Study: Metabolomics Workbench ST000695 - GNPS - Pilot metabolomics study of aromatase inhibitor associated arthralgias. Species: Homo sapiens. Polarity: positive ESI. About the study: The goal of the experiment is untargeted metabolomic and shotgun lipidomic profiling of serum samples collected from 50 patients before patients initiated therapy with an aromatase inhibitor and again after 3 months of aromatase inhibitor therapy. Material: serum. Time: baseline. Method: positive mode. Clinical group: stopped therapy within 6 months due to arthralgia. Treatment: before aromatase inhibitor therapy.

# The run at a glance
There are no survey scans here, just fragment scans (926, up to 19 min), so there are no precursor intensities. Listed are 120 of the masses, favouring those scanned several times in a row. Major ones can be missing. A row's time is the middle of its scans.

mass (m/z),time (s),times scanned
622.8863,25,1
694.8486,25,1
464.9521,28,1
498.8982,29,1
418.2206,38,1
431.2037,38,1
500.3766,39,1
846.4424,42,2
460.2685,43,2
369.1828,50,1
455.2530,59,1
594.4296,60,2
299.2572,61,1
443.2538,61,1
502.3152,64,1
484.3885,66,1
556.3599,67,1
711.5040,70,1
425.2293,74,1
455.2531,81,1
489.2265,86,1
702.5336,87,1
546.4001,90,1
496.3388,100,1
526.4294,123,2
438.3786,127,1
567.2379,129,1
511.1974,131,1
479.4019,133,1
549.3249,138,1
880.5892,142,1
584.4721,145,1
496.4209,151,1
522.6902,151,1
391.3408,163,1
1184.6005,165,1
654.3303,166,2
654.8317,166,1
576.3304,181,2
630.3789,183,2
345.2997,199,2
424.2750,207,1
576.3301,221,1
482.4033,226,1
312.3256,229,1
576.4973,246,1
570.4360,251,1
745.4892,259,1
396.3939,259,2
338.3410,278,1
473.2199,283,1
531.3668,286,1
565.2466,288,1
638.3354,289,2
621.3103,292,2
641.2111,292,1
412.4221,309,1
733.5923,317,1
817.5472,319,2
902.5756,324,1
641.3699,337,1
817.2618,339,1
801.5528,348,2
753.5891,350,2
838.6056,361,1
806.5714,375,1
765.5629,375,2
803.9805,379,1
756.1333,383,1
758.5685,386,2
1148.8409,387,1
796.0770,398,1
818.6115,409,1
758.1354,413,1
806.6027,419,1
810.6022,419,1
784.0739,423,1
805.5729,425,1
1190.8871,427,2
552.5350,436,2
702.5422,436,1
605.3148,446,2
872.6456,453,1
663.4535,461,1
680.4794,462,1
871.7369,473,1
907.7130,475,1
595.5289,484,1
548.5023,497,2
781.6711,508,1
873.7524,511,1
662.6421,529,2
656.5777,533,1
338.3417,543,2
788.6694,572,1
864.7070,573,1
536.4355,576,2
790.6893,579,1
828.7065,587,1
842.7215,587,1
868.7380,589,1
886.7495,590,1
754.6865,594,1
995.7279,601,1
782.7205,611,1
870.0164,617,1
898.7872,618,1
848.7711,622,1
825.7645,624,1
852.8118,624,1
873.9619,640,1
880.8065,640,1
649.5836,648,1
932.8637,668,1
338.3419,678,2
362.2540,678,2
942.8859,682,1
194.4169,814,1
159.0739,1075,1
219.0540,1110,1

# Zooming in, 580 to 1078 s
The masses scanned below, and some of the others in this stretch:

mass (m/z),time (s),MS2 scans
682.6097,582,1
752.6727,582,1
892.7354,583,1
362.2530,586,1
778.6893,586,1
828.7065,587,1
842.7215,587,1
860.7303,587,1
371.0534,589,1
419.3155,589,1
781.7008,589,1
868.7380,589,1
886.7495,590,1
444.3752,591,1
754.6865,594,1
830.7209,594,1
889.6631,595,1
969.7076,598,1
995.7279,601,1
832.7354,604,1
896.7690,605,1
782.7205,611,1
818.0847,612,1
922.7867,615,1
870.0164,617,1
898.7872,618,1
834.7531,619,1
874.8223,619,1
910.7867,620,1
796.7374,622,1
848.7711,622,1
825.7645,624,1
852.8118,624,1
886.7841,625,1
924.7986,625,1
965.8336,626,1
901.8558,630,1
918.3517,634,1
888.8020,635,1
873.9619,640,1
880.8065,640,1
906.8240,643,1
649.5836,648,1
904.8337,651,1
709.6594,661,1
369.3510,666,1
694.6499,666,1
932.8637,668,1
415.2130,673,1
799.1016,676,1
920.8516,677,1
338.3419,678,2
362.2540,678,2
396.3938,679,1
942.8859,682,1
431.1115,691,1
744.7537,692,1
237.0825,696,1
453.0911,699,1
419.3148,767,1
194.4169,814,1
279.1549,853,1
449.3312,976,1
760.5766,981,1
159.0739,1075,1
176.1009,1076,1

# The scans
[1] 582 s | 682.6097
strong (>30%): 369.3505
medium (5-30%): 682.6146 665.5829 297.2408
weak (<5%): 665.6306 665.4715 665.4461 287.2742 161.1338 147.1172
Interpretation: Lipid CE 18:2;O (C45H76O3, [M+NH4]+); chains and positions are not fixed.
Fragment ions:
- 297.2408 C18H33O3+
- 369.3505 C27H45+
- 665.5829 C45H77O3+
- 682.6146 C45H80NO3+ (precursor)

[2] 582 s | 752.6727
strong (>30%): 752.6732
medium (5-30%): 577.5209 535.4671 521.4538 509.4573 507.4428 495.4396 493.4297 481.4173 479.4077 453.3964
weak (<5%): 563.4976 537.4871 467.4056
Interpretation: triacylglycerol; TG 43:1; C46H86O6; [M+NH4]+. Only the total of carbons and double bonds is known.
Fragment ions:
- 453.3964 C28H53O4+
- 479.4077 C30H55O4+
- 495.4396 C31H59O4+
- 507.4428 C32H59O4+
- 509.4573 C32H61O4+
- 521.4538 C33H61O4+
- 537.4871 C34H65O4+
- 577.5209 C37H69O4+
- 752.6732 C46H90NO6+ (precursor)

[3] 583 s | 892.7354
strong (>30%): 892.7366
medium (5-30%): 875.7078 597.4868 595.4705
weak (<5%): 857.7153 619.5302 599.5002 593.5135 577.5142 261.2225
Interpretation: Lipid: TG 54:8 (C57H94O6, [M+NH4]+). Only the total of carbons and double bonds is known.
Fragment ions:
- 261.2225 C18H29O+
- 595.4705 C39H63O4+
- 597.4868 C39H65O4+
- 599.5002 C39H67O4+
- 619.5302 C39H71O5+
- 875.7078 C57H95O6+
- 892.7366 C57H98NO6+ (precursor)

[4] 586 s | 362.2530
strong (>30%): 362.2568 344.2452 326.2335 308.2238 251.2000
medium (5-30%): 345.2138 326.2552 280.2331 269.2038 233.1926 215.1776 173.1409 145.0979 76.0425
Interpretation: Likely formula C18H35NO6 ([M+H]+, ion C18H36NO6+). A better scan would help confirm this.
Fragment ions:
- 251.2000 C16H27O2+
- 308.2238 C18H30NO3+
- 326.2335 C18H32NO4+
- 344.2452 C18H34NO5+
- 362.2568 C18H36NO6+ (precursor)
Possible structures for C18H35NO6 [M+H]+ (probability):
- 15% O=C(O)CNC(=O)CCCCCCCC(O)C(O)CCCCCCO (in silico)
- 85% not listed

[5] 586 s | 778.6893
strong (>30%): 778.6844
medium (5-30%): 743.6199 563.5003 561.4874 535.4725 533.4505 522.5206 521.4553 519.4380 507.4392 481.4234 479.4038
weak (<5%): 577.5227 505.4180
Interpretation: triacylglycerol; TG 45:2; C48H88O6; [M+NH4]+.
Fragment ions:
- 481.4234 C30H57O4+
- 507.4392 C32H59O4+
- 519.4380 C33H59O4+
- 521.4553 C33H61O4+
- 535.4725 C34H63O4+
- 561.4874 C36H65O4+
- 563.5003 C36H67O4+
- 577.5227 C37H69O4+
- 778.6844 C48H92NO6+ (precursor)

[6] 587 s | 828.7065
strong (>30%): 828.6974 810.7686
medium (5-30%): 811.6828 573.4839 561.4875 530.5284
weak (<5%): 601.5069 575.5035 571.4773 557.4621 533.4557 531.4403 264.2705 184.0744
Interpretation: Lipid: TG 49:5 (C52H90O6, [M+NH4]+).
Fragment ions:
- 264.2705 C18H34N+
- 530.5284 C36H68NO+
- 531.4403 C34H59O4+
- 533.4557 C34H61O4+
- 561.4875 C36H65O4+
- 575.5035 C37H67O4+
- 601.5069 C38H67NO4+•
- 811.6828 C52H91O6+

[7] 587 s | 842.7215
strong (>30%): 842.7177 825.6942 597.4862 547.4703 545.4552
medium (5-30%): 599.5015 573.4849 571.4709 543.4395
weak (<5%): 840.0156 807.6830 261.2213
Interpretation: [M+NH4]+ of TG 50:5, C53H92O6 (rule-based lipid annotation). Only the total of carbons and double bonds is known.
Fragment ions:
- 261.2213 C18H29O+
- 543.4395 C35H59O4+
- 545.4552 C35H61O4+
- 547.4703 C35H63O4+
- 571.4709 C37H63O4+
- 573.4849 C37H65O4+
- 597.4862 C39H65O4+
- 599.5015 C39H67O4+
- 807.6830 C53H91O5+
- 825.6942 C53H93O6+
- 842.7177 C53H96NO6+ (precursor)

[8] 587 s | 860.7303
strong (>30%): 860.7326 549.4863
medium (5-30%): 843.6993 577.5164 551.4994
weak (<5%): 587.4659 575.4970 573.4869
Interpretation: Likely formula C53H94O7 ([M+NH4]+, ion C53H98NO7+).
Fragment ions:
- 549.4863 C35H65O4+
- 573.4869 C37H65O4+
- 577.5164 C37H69O4+
- 587.4659 C37H63O5+
- 860.7326 C53H98NO7+ (precursor)

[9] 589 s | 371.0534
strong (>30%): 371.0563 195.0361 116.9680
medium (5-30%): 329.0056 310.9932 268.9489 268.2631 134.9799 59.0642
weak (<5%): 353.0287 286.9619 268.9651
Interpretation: Reads as metal adduct ion. A better scan would help confirm this.

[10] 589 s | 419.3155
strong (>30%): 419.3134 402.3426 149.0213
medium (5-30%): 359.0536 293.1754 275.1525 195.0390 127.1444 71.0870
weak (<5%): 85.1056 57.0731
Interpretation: Ion formula C26H43O4+; adduct and structure open. A better scan would help confirm this.

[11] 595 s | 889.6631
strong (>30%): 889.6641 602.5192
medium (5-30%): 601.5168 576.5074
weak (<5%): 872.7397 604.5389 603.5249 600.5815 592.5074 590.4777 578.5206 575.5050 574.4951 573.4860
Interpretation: Tentative composition C55H94KO6+.
Fragment ions:
- 574.4951 C37H66O4+•
- 575.5050 C37H67O4+
- 576.5074 C39H69K+•
- 601.5168 C39H69O4+
- 602.5192 C41H71K+•
- 889.6641 C55H94KO6+ (precursor)

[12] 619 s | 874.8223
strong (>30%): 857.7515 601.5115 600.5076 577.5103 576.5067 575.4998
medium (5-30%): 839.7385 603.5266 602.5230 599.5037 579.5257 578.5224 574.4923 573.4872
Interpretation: Tentative composition C56H108NO5+.

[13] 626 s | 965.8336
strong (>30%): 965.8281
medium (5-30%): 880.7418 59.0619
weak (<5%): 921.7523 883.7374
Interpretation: Tentative composition C61H109N2O6+. Another ion of the same compound would help confirm this.
Fragment ions:
- 880.7418 C56H98NO6+
- 965.8281 C61H109N2O6+ (precursor)

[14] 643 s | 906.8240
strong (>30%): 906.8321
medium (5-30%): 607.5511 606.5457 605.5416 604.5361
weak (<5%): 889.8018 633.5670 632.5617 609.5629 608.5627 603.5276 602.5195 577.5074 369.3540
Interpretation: Losses from the precursor: NH3 to 889.8018. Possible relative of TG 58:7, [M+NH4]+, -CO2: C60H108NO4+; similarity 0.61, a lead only.

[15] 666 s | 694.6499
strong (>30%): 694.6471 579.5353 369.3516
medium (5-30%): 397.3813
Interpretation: Tentative composition C47H84NO2+.
Fragment ions:
- 369.3516 C27H45+
- 397.3813 C29H49+
- 579.5353 C40H69NO+•
- 694.6471 C47H84NO2+ (precursor)

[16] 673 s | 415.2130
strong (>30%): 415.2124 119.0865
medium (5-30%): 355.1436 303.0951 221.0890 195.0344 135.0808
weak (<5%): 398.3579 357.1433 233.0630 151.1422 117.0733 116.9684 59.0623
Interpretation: Tentative composition C24H32ClN2O2+.
Fragment ions:
- 119.0865 C9H11+
- 135.0808 C9H11O+
- 415.2124 C24H32ClN2O2+ (precursor)

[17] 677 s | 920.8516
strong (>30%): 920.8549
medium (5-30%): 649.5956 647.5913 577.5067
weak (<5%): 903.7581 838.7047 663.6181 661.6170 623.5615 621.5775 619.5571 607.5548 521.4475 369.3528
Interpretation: Tentative composition C58H112NO6+. What was isolated is the M+2 isotope of that ion.

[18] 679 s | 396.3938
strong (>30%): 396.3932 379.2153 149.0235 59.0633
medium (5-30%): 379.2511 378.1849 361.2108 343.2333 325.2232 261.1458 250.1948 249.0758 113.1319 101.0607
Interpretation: Small ions: 113.1319 C8H17+, 101.0607 C5H9O2+.

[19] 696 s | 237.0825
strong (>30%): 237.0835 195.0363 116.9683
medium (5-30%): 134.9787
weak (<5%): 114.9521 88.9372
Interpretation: Reads as inorganic or metal-containing ion.

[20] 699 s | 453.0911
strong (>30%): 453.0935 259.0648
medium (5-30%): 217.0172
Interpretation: Ranked ion formulas (unconfirmed): C18H23NaO10P+ 0.17.

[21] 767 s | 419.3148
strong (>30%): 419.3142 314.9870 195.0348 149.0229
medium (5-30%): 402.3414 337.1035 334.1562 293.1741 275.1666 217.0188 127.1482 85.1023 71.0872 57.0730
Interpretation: [M+H]+ of C26H42O4; a weak lead is Diisononyl phthalate, CC(C)CCCCCCOC(=O)c1ccccc1C(=O)OCCCCCCC(C)C or something close to it.

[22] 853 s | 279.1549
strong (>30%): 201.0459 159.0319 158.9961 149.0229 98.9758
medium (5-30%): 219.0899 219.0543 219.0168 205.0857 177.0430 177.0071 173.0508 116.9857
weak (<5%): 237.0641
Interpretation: Probably not a sample metabolite as such: calcium adduct ion, CaC10H27N2O4+.

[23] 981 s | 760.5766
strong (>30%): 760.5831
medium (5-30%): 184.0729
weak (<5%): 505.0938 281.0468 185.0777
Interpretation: Tentatively the lipid PC 34:2 (C42H80NO8P, [M+H]+). What was isolated is the M+2 isotope of that ion.

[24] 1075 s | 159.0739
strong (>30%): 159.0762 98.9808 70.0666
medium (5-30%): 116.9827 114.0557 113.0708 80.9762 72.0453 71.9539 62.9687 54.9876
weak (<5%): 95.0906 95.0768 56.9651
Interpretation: No confident match or formula.

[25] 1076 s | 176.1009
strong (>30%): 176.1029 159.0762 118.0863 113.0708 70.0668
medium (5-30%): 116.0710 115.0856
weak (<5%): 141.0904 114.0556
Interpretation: Small ions: 159.0762 C6H11N2O3+, 115.0856 C5H11N2O+, 113.0708 C5H9N2O+.

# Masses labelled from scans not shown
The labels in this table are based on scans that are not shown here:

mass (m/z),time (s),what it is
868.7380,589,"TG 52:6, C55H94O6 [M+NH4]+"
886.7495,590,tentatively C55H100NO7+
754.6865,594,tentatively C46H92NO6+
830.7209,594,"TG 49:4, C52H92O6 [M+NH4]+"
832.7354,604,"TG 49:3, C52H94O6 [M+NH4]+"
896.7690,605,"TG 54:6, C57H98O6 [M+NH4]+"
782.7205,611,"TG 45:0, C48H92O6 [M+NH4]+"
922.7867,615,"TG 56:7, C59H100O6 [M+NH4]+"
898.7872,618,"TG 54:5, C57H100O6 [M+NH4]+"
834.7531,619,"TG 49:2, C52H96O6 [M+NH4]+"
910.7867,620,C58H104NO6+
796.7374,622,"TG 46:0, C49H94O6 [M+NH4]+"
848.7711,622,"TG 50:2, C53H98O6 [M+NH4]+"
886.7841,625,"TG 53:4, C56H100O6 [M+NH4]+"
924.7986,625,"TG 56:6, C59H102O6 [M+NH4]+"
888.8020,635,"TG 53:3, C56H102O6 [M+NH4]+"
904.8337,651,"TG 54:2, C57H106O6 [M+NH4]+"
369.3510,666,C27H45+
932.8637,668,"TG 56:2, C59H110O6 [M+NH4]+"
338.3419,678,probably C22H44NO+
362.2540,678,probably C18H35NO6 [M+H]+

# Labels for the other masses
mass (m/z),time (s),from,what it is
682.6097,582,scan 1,"CE 18:2;O, C45H76O3 [M+NH4]+"
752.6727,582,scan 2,"TG 43:1, C46H86O6 [M+NH4]+"
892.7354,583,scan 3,"TG 54:8, C57H94O6 [M+NH4]+"
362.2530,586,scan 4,probably C18H35NO6 [M+H]+
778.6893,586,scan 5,"TG 45:2, C48H88O6 [M+NH4]+"
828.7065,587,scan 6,"TG 49:5, C52H90O6 [M+NH4]+"
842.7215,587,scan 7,"TG 50:5, C53H92O6 [M+NH4]+"
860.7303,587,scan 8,probably C53H94O7 [M+NH4]+
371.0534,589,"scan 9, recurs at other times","probably a metal adduct ion (perhaps background, or a peak's tail)"
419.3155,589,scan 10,probably C26H43O4+
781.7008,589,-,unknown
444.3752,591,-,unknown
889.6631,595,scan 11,tentatively C55H94KO6+
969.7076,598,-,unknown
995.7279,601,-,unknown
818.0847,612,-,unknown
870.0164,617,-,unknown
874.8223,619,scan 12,tentatively C56H108NO5+
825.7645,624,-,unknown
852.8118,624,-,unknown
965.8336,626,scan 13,tentatively C61H109N2O6+
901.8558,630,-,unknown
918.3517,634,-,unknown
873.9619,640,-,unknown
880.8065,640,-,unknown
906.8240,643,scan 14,unknown
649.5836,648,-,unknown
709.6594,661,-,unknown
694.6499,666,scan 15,tentatively C47H84NO2+
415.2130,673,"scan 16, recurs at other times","tentatively C24H32ClN2O2+ (perhaps background, or a peak's tail)"
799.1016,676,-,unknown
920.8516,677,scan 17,perhaps an isotope peak of C58H112NO6+
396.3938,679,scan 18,unknown
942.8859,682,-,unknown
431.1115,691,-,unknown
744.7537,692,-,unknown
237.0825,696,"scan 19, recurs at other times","probably an inorganic or metal-containing ion (perhaps background, or a peak's tail)"
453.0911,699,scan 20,unknown
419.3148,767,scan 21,"tentatively Diisononyl phthalate or an isomer, C26H42O4 [M+H]+, usually a lab contaminant"
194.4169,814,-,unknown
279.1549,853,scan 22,probably a calcium adduct ion
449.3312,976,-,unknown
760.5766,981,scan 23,perhaps an isotope peak of C42H81NO8P+
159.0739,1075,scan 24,unknown
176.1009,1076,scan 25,unknown